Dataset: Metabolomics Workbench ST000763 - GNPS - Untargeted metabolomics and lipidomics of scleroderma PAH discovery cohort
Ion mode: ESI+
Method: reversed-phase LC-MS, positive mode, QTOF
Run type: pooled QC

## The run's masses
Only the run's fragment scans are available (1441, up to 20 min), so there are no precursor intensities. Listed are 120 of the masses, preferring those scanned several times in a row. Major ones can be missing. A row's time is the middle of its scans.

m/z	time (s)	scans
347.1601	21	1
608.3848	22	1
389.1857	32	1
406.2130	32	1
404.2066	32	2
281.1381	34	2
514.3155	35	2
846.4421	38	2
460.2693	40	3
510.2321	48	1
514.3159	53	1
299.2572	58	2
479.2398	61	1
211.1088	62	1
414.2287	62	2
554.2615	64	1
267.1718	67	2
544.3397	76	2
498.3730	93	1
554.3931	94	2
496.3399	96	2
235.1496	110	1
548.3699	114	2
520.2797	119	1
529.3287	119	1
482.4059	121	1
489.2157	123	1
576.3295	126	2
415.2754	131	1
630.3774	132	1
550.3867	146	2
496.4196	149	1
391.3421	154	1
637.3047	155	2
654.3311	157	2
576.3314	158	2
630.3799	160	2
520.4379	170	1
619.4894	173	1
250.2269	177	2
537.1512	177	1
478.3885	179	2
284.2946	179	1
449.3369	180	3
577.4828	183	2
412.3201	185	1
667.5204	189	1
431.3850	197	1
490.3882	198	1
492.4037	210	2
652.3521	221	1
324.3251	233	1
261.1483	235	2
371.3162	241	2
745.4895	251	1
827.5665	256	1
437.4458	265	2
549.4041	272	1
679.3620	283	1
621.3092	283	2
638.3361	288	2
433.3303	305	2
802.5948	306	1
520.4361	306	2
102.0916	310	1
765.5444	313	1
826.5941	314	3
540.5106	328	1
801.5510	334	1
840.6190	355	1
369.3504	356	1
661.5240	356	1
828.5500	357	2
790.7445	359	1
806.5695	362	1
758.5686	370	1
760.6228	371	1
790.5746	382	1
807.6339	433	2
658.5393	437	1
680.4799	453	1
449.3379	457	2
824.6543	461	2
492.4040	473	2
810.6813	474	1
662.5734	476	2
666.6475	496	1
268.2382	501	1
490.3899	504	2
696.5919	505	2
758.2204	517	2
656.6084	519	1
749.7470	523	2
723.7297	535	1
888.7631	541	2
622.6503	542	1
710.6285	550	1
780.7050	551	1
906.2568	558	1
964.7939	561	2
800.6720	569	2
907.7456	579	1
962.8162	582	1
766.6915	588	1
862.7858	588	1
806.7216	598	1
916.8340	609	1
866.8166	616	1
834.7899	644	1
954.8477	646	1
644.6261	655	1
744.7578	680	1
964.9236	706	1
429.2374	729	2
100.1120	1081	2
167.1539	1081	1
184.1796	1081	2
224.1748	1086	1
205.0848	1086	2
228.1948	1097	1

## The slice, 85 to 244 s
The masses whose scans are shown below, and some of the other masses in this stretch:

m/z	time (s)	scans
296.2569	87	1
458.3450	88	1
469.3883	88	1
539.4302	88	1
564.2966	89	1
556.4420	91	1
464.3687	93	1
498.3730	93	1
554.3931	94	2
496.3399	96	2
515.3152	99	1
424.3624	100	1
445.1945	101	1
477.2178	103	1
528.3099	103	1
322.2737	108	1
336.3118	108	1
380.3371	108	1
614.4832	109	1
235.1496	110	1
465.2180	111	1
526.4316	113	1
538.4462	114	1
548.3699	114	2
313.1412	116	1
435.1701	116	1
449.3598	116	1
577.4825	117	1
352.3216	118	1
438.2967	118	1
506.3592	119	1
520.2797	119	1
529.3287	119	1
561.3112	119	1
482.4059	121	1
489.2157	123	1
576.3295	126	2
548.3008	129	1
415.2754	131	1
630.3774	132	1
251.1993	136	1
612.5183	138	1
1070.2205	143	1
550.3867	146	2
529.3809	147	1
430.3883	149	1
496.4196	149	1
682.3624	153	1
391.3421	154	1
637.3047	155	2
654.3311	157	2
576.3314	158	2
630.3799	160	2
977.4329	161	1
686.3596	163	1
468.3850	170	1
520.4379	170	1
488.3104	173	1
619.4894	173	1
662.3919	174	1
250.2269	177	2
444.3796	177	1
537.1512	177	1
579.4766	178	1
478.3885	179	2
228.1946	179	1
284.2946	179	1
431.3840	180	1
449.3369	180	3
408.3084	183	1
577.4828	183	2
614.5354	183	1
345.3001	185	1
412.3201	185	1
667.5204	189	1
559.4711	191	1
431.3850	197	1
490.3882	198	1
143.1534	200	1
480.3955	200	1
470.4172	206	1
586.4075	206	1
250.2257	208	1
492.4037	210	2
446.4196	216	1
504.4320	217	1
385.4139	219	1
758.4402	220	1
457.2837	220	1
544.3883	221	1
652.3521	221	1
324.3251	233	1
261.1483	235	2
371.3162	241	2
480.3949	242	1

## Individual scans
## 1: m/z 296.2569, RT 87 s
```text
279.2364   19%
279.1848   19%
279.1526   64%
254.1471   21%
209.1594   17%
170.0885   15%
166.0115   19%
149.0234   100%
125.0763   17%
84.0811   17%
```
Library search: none. No confident formula. Small ions: 84.0811 C5H10N+. Possible markers: 84.0811 (lysine or pipecolate immonium).

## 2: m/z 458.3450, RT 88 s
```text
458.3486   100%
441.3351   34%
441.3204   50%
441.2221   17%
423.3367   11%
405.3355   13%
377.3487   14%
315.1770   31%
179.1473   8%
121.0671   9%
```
Composition C25H48NO6+; not identified further. A better scan would help confirm this.

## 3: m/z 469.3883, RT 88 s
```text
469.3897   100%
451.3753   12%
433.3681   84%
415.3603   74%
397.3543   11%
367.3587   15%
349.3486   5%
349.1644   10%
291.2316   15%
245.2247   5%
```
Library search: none. Candidate ion formulas, none certain: C28H53O5+ 0.90. The first would be C28H52O5 as [M+H]+. Under C28H53O5+: fragment formulas: 433.3681 C28H49O3+, 415.3603 C28H47O2+, 367.3587 C24H47O2+, 349.3486 C24H45O+. Mass differences fit 2 H2O to 433.3681, 3 H2O to 415.3603.

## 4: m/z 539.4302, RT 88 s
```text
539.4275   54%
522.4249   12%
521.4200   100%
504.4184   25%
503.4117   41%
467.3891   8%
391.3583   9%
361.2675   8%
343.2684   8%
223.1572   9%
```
Tentative composition C32H59O6+. (p = 0.77).
Fragment ions: 391.3583 C26H47O2+; 467.3891 C32H51O2+; 503.4117 C32H55O4+; 504.4184 C32H56O4+•; 521.4200 C32H57O5+; 539.4275 C32H59O6+ (precursor)
Chance of each structure for C32H58O6 [M+H]+: 13,20-dioxodotriacontanedioic acid, O=C(O)CCCCCCCCCCCC(=O)CCCCCCC(=O)CCCCCCCCCCCC(=O)O, p=10%; other, p=90%

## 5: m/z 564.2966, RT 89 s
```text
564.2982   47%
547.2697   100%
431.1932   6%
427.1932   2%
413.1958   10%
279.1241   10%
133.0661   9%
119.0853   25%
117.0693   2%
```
Tentative composition C33H42NO7+. (p = 0.57).
Fragment ions: 119.0853 C9H11+; 133.0661 C9H9O+; 279.1241 C15H19O5+; 413.1958 C24H29O6+; 547.2697 C33H39O7+; 564.2982 C33H42NO7+ (precursor)

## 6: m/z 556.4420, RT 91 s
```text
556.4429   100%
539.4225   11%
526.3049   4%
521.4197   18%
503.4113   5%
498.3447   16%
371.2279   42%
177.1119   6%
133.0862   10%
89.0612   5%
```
[M+NH4]+ of C28H58O9; a weak lead is Octaethylene glycol monododecyl ether, CCCCCCCCCCCCOCCOCCOCCOCCOCCOCCOCCOCCO or something close to it. (p = 0.60). Class: Organooxygen compounds.
Fragment ions: 133.0862 C6H13O3+; 177.1119 C8H17O4+; 371.2279 C16H35O9+; 556.4429 C28H62NO9+ (precursor)

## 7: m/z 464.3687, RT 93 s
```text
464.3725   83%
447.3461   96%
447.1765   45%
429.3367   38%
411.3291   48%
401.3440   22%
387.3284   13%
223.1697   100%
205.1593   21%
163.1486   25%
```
C28H50NO4+; most likely C28H46O4 as [M+NH4]+. No structure assigned. (p = 0.75).
Fragment ions: 163.1486 C12H19+; 205.1593 C14H21O+; 223.1697 C14H23O2+; 387.3284 C26H43O2+; 401.3440 C27H45O2+; 411.3291 C28H43O2+; 429.3367 C28H45O3+; 447.3461 C28H47O4+; 464.3725 C28H50NO4+ (precursor)

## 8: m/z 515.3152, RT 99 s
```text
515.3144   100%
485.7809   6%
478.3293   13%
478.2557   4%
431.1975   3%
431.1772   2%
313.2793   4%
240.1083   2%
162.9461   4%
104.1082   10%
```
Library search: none. No confident formula. Small ions: 104.1082 C5H14NO+. Possible markers: 104.1082 (choline).

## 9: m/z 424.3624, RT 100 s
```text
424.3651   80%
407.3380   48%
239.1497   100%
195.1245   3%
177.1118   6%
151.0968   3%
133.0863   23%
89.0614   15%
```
Likely Laureth-5, CCCCCCCCCCCCOCCOCCOCCOCCOCCO or a close isomer (C22H46O6, [M+NH4]+). (p = 0.78). Class: Organooxygen compounds.
Fragment ions: 239.1497 C10H23O6+; 407.3380 C22H47O6+; 424.3651 C22H50NO6+ (precursor)

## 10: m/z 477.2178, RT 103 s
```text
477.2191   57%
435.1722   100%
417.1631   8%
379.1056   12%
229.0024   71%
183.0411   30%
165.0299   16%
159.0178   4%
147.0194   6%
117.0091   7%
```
Tentative composition C22H39O7P2+. (p = 0.74). Class: Benzene and substituted derivatives.
Fragment ions: 229.0024 C5H11O6P2+; 379.1056 C15H25O7P2+; 417.1631 C19H31O6P2+; 435.1722 C19H33O7P2+; 477.2191 C22H39O7P2+ (precursor)

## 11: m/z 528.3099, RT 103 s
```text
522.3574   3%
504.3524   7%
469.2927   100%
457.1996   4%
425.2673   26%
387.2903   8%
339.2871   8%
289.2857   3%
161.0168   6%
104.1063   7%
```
A weak lead: LPE 22:5, C27H46NO7P, [M+H]+. A better scan would help confirm this. (p = 0.60).
Fragment ions: 104.1063 C5H14NO+; 387.2903 C25H39O3+; 469.2927 C25H44NO5P+•

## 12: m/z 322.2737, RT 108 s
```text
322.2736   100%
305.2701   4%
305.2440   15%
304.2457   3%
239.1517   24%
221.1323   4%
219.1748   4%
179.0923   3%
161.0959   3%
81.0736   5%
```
Tentative composition C20H36NO2+.

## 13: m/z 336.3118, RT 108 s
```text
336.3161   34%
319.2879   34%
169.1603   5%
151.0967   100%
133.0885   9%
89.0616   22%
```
Likely Triethylene Glycol Monododecyl Ether, CCCCCCCCCCCCOCCOCCOCCO or a close isomer (C18H38O4, [M+NH4]+). (p = 0.80). Class: Organooxygen compounds.
Fragment ions: 151.0967 C6H15O4+; 169.1603 C11H21O+

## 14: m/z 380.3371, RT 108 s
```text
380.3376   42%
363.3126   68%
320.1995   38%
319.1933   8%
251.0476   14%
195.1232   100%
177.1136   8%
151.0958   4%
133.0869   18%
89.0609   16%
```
Likely 3,6,9,12-Tetraoxatetracosan-1-ol, CCCCCCCCCCCCOCCOCCOCCOCCO or a close isomer (C20H42O5, [M+NH4]+). (p = 0.76). Class: Organooxygen compounds.
Fragment ions: 151.0958 C6H15O4+; 195.1232 C8H19O5+; 363.3126 C20H43O5+; 380.3376 C20H46NO5+ (precursor)

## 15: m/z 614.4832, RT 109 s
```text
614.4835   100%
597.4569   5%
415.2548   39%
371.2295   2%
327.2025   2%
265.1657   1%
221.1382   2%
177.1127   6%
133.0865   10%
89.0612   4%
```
C31H68NO10+; most likely C31H64O10 as [M+NH4]+. No structure assigned. (p = 0.85).
Fragment ions: 133.0865 C6H13O3+; 177.1127 C8H17O4+; 221.1382 C10H21O5+; 371.2295 C16H35O9+; 415.2548 C18H39O10+; 597.4569 C31H65O10+; 614.4835 C31H68NO10+ (precursor)
Chance of each structure for C31H64O10 [M+NH4]+: CCCCCCCCCCCCCOCCOCCOCCOCCOCCOCCOCCOCCOCCO, p=5%; CCCCCCCC(CCCCC)OCCOCCOCCOCCOCCOCCOCCOCCOCCO, p=5%; CCCCCCCCCCCC(C)OCCOCCOCCOCCOCCOCCOCCOCCOCCO (in silico), p=3%; other, p=87%

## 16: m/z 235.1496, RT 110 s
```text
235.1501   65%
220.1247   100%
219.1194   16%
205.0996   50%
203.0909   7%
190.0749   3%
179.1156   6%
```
Tentative composition C18H19+. A better scan would help confirm this. (p = 0.53).
Fragment ions: 220.1247 C17H16+•; 235.1501 C18H19+ (precursor)

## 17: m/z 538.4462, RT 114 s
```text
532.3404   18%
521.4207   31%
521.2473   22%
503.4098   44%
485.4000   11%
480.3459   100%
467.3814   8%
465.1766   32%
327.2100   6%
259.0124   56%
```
Tentative composition C32H60NO5+. A better scan would help confirm this. Much of the strong signal is not assigned to this ion.

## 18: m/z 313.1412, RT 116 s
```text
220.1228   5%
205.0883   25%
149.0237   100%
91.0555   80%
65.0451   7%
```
Likely Benzyl butyl phthalate, CCCCOC(=O)c1ccccc1C(=O)OCc1ccccc1 or a close isomer (C19H20O4, [M+H]+). (p = 0.81). Class: Benzene and substituted derivatives.
Fragment ions: 91.0555 C7H7+; 149.0237 C8H5O3+
Chance of each structure for C19H20O4 [M+H]+: Benzyl butyl phthalate, CCCCOC(=O)c1ccccc1C(=O)OCc1ccccc1, p=45%; other, p=55%

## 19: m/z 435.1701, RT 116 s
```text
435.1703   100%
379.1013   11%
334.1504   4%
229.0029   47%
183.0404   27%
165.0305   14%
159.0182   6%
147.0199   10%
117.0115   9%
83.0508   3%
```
C19H33O7P2+; most likely C19H32O7P2 as [M+H]+. No structure assigned. A better scan would help confirm this. (p = 0.76).
Fragment ions: 147.0199 C5H8O3P+; 165.0305 C5H10O4P+; 229.0029 C5H11O6P2+; 435.1703 C19H33O7P2+ (precursor)
Chance of each structure for C19H32O7P2 [M+H]+: CC(C)(C)c1ccc(OP2OCC(CO)(COP(O)O)CO2)c(C(C)(C)C)c1 (in silico), p=13%; other, p=87%

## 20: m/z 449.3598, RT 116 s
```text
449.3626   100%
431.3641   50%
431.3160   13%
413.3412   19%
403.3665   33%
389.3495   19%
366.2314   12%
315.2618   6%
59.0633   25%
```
Tentative composition C28H49O4+. Another ion of the same compound would help confirm this.

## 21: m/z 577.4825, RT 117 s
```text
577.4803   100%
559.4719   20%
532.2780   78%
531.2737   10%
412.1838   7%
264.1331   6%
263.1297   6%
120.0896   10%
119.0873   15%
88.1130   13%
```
Tentative composition C36H65O5+. A better scan would help confirm this.

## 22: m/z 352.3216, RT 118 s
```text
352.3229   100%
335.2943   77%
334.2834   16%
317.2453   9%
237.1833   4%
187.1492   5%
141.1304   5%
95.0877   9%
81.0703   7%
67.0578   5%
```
Tentative composition C22H42NO2+. (p = 0.84).
Fragment ions: 81.0703 C6H9+; 187.1492 C14H19+; 335.2943 C22H39O2+; 352.3229 C22H42NO2+ (precursor)

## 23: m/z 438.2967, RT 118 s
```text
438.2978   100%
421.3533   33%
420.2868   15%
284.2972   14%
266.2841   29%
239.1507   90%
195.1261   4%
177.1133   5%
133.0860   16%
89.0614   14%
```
Tentative composition C21H45NO6P+.

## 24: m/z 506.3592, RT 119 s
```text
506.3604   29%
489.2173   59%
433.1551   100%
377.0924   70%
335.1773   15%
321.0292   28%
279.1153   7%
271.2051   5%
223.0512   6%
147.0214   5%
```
Tentative composition C26H53NO6P+. Much of the strong signal is not assigned to this ion.

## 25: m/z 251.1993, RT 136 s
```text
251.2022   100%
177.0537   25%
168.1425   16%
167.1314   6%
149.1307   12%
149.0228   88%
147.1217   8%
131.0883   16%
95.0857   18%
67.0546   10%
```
Tentative composition C16H27O2+. A better scan would help confirm this.

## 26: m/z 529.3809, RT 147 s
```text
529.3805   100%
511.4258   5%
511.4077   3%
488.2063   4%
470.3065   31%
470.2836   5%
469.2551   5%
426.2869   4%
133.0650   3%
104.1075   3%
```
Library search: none. No confident formula. Mass differences fit C3H9N to 470.3065. Small ions: 104.1075 C5H14NO+.

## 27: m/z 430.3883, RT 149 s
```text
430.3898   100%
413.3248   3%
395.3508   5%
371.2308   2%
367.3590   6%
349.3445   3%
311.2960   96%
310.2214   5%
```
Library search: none. Candidate ion formulas, none certain: C25H52NO4+ 0.76. Under C25H52NO4+: fragment formulas: 395.3508 C25H47O3+, 367.3590 C24H47O2+, 311.2960 C20H39O2+.

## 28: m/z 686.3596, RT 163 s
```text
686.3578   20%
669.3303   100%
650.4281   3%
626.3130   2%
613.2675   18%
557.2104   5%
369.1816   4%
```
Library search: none. Candidate ion formulas, none certain: C43H48N3O5+ 0.12; C36H52N3O10+ 0.08.

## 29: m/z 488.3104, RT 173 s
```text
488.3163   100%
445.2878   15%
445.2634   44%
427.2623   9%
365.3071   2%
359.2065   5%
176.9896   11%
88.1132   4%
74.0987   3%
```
Tentative composition C23H48NNaO6P+. A better scan would help confirm this.

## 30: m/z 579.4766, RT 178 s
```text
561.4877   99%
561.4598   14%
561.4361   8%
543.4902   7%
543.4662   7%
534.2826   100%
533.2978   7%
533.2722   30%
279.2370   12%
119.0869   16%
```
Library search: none. No confident formula. Small ions: 119.0869 C9H11+.

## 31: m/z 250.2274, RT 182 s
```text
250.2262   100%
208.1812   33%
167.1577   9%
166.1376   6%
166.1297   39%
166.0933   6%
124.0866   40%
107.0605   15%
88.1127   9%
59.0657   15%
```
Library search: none. No confident formula. Mass differences fit C3H6 to 208.1812. Small ions: 107.0605 C6H7N2+, 88.1127 C5H14N+.

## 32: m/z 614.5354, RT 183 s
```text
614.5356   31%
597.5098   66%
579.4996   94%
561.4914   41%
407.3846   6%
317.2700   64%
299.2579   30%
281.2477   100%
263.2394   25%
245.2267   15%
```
C36H72NO6+; most likely C36H68O6 as [M+NH4]+. No structure assigned. (p = 0.89).
Fragment ions: 245.2267 C18H29+; 263.2394 C18H31O+; 281.2477 C18H33O2+; 299.2579 C18H35O3+; 317.2700 C18H37O4+; 561.4914 C36H65O4+; 579.4996 C36H67O5+; 597.5098 C36H69O6+; 614.5356 C36H72NO6+ (precursor)

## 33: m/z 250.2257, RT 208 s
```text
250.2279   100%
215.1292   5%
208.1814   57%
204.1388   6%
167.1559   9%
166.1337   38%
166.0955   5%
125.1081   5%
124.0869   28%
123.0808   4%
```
C15H28N3+; most likely C15H27N3 as [M+H]+. No structure assigned. (p = 0.71).
Fragment ions: 124.0869 C6H10N3+; 125.1081 C7H13N2+; 166.1337 C9H16N3+; 167.1559 C10H19N2+; 208.1814 C12H22N3+; 250.2279 C15H28N3+ (precursor)

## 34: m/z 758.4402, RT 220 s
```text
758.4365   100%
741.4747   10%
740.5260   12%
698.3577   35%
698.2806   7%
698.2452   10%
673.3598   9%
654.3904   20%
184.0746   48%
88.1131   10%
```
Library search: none. Candidate ion formulas, none certain: C49H60NO6+ 0.14. Small ions: 88.1131 C5H14N+.

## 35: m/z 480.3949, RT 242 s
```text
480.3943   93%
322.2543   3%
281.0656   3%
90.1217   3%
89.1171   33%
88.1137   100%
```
Tentative composition C29H52NO4+. The selected precursor is its M+2 isotope peak.

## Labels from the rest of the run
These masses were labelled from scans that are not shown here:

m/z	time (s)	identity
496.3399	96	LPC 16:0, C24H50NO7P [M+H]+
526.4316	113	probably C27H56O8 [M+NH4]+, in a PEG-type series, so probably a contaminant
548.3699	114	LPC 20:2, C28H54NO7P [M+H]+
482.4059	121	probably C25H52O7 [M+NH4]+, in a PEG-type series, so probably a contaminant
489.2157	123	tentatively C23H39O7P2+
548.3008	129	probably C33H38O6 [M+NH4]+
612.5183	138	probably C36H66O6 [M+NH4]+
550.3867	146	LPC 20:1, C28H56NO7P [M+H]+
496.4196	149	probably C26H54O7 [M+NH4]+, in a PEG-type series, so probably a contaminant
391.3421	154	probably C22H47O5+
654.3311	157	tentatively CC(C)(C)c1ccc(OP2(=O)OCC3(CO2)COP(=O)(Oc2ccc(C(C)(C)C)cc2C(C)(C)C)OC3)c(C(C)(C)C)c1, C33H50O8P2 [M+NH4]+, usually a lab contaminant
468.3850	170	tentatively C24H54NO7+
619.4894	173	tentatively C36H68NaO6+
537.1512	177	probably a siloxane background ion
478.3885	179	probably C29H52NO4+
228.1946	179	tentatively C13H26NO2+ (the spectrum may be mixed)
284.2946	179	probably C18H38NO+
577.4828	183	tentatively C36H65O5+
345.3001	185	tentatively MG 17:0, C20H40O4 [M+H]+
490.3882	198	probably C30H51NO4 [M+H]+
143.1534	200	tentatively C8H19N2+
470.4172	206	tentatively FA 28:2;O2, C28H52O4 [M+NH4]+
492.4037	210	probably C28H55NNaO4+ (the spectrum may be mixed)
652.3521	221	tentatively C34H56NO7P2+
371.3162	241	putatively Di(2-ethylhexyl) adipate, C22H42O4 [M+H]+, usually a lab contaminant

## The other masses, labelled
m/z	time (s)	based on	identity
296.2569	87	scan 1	unlabelled
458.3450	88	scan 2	probably C25H48NO6+
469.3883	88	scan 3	unlabelled
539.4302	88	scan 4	tentatively C32H59O6+
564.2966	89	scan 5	tentatively C33H42NO7+
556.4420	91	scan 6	tentatively Octaethylene glycol monododecyl ether or an isomer, C28H58O9 [M+NH4]+, usually a lab contaminant
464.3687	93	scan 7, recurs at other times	probably C28H46O4 [M+NH4]+ (perhaps background, or a peak's tail)
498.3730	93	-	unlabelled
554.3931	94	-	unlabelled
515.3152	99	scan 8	unlabelled
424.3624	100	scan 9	likely Laureth-5 or an isomer, C22H46O6 [M+NH4]+, usually a lab contaminant
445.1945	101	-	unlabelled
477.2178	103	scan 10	tentatively C22H39O7P2+
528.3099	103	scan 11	tentatively LPE 22:5, C27H46NO7P [M+H]+
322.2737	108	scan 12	tentatively C20H36NO2+
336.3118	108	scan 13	likely Triethylene Glycol Monododecyl Ether or an isomer, C18H38O4 [M+NH4]+, usually a lab contaminant
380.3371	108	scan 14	likely 3,6,9,12-Tetraoxatetracosan-1-ol or an isomer, C20H42O5 [M+NH4]+, usually a lab contaminant
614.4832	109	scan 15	probably C31H64O10 [M+NH4]+, in a PEG-type series, so probably a contaminant
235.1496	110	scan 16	tentatively C18H19+
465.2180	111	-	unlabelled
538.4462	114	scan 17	tentatively C32H60NO5+ (the spectrum may be mixed)
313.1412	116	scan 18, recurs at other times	likely Benzyl butyl phthalate or an isomer, C19H20O4 [M+H]+, usually a lab contaminant (perhaps background, or a peak's tail)
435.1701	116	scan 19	probably C19H32O7P2 [M+H]+
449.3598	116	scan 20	tentatively C28H49O4+
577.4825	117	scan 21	tentatively C36H65O5+
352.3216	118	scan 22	tentatively C22H42NO2+
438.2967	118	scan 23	tentatively C21H45NO6P+
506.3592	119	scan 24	tentatively C26H53NO6P+ (the spectrum may be mixed)
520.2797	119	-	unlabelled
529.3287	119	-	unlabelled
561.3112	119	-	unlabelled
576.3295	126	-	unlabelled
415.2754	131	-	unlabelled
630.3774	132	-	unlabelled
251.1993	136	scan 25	tentatively C16H27O2+
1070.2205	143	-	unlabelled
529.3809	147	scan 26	unlabelled
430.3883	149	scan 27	unlabelled
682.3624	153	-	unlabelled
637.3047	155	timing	probably [M+H]+ of the molecule that gives 654.3311 (C33H50O8P2), usually a lab contaminant
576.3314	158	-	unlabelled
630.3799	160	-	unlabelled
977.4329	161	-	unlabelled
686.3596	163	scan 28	unlabelled
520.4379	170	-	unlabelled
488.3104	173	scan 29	tentatively C23H48NNaO6P+
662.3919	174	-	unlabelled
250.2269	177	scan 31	unlabelled
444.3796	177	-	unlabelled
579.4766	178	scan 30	unlabelled
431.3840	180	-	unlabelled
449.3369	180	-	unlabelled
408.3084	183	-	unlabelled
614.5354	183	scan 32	probably C36H68O6 [M+NH4]+
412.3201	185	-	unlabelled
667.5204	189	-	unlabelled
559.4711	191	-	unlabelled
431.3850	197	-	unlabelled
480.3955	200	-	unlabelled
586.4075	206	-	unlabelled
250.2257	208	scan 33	probably C15H27N3 [M+H]+
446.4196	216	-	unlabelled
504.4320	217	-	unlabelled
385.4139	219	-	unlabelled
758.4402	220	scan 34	unlabelled
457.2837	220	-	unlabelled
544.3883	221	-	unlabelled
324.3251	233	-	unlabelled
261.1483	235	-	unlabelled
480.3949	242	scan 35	perhaps an isotope peak of C29H52NO4+

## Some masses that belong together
- At 157 s, 2 masses probably come from one molecule, tentatively CC(C)(C)c1ccc(OP2(=O)OCC3(CO2)COP(=O)(Oc2ccc(C(C)(C)C)cc2C(C)(C)C)OC3)c(C(C)(C)C)c1 (C33H50O8P2), usually a lab contaminant: 654.3311 [M+NH4]+ and 637.3047 [M+H]+.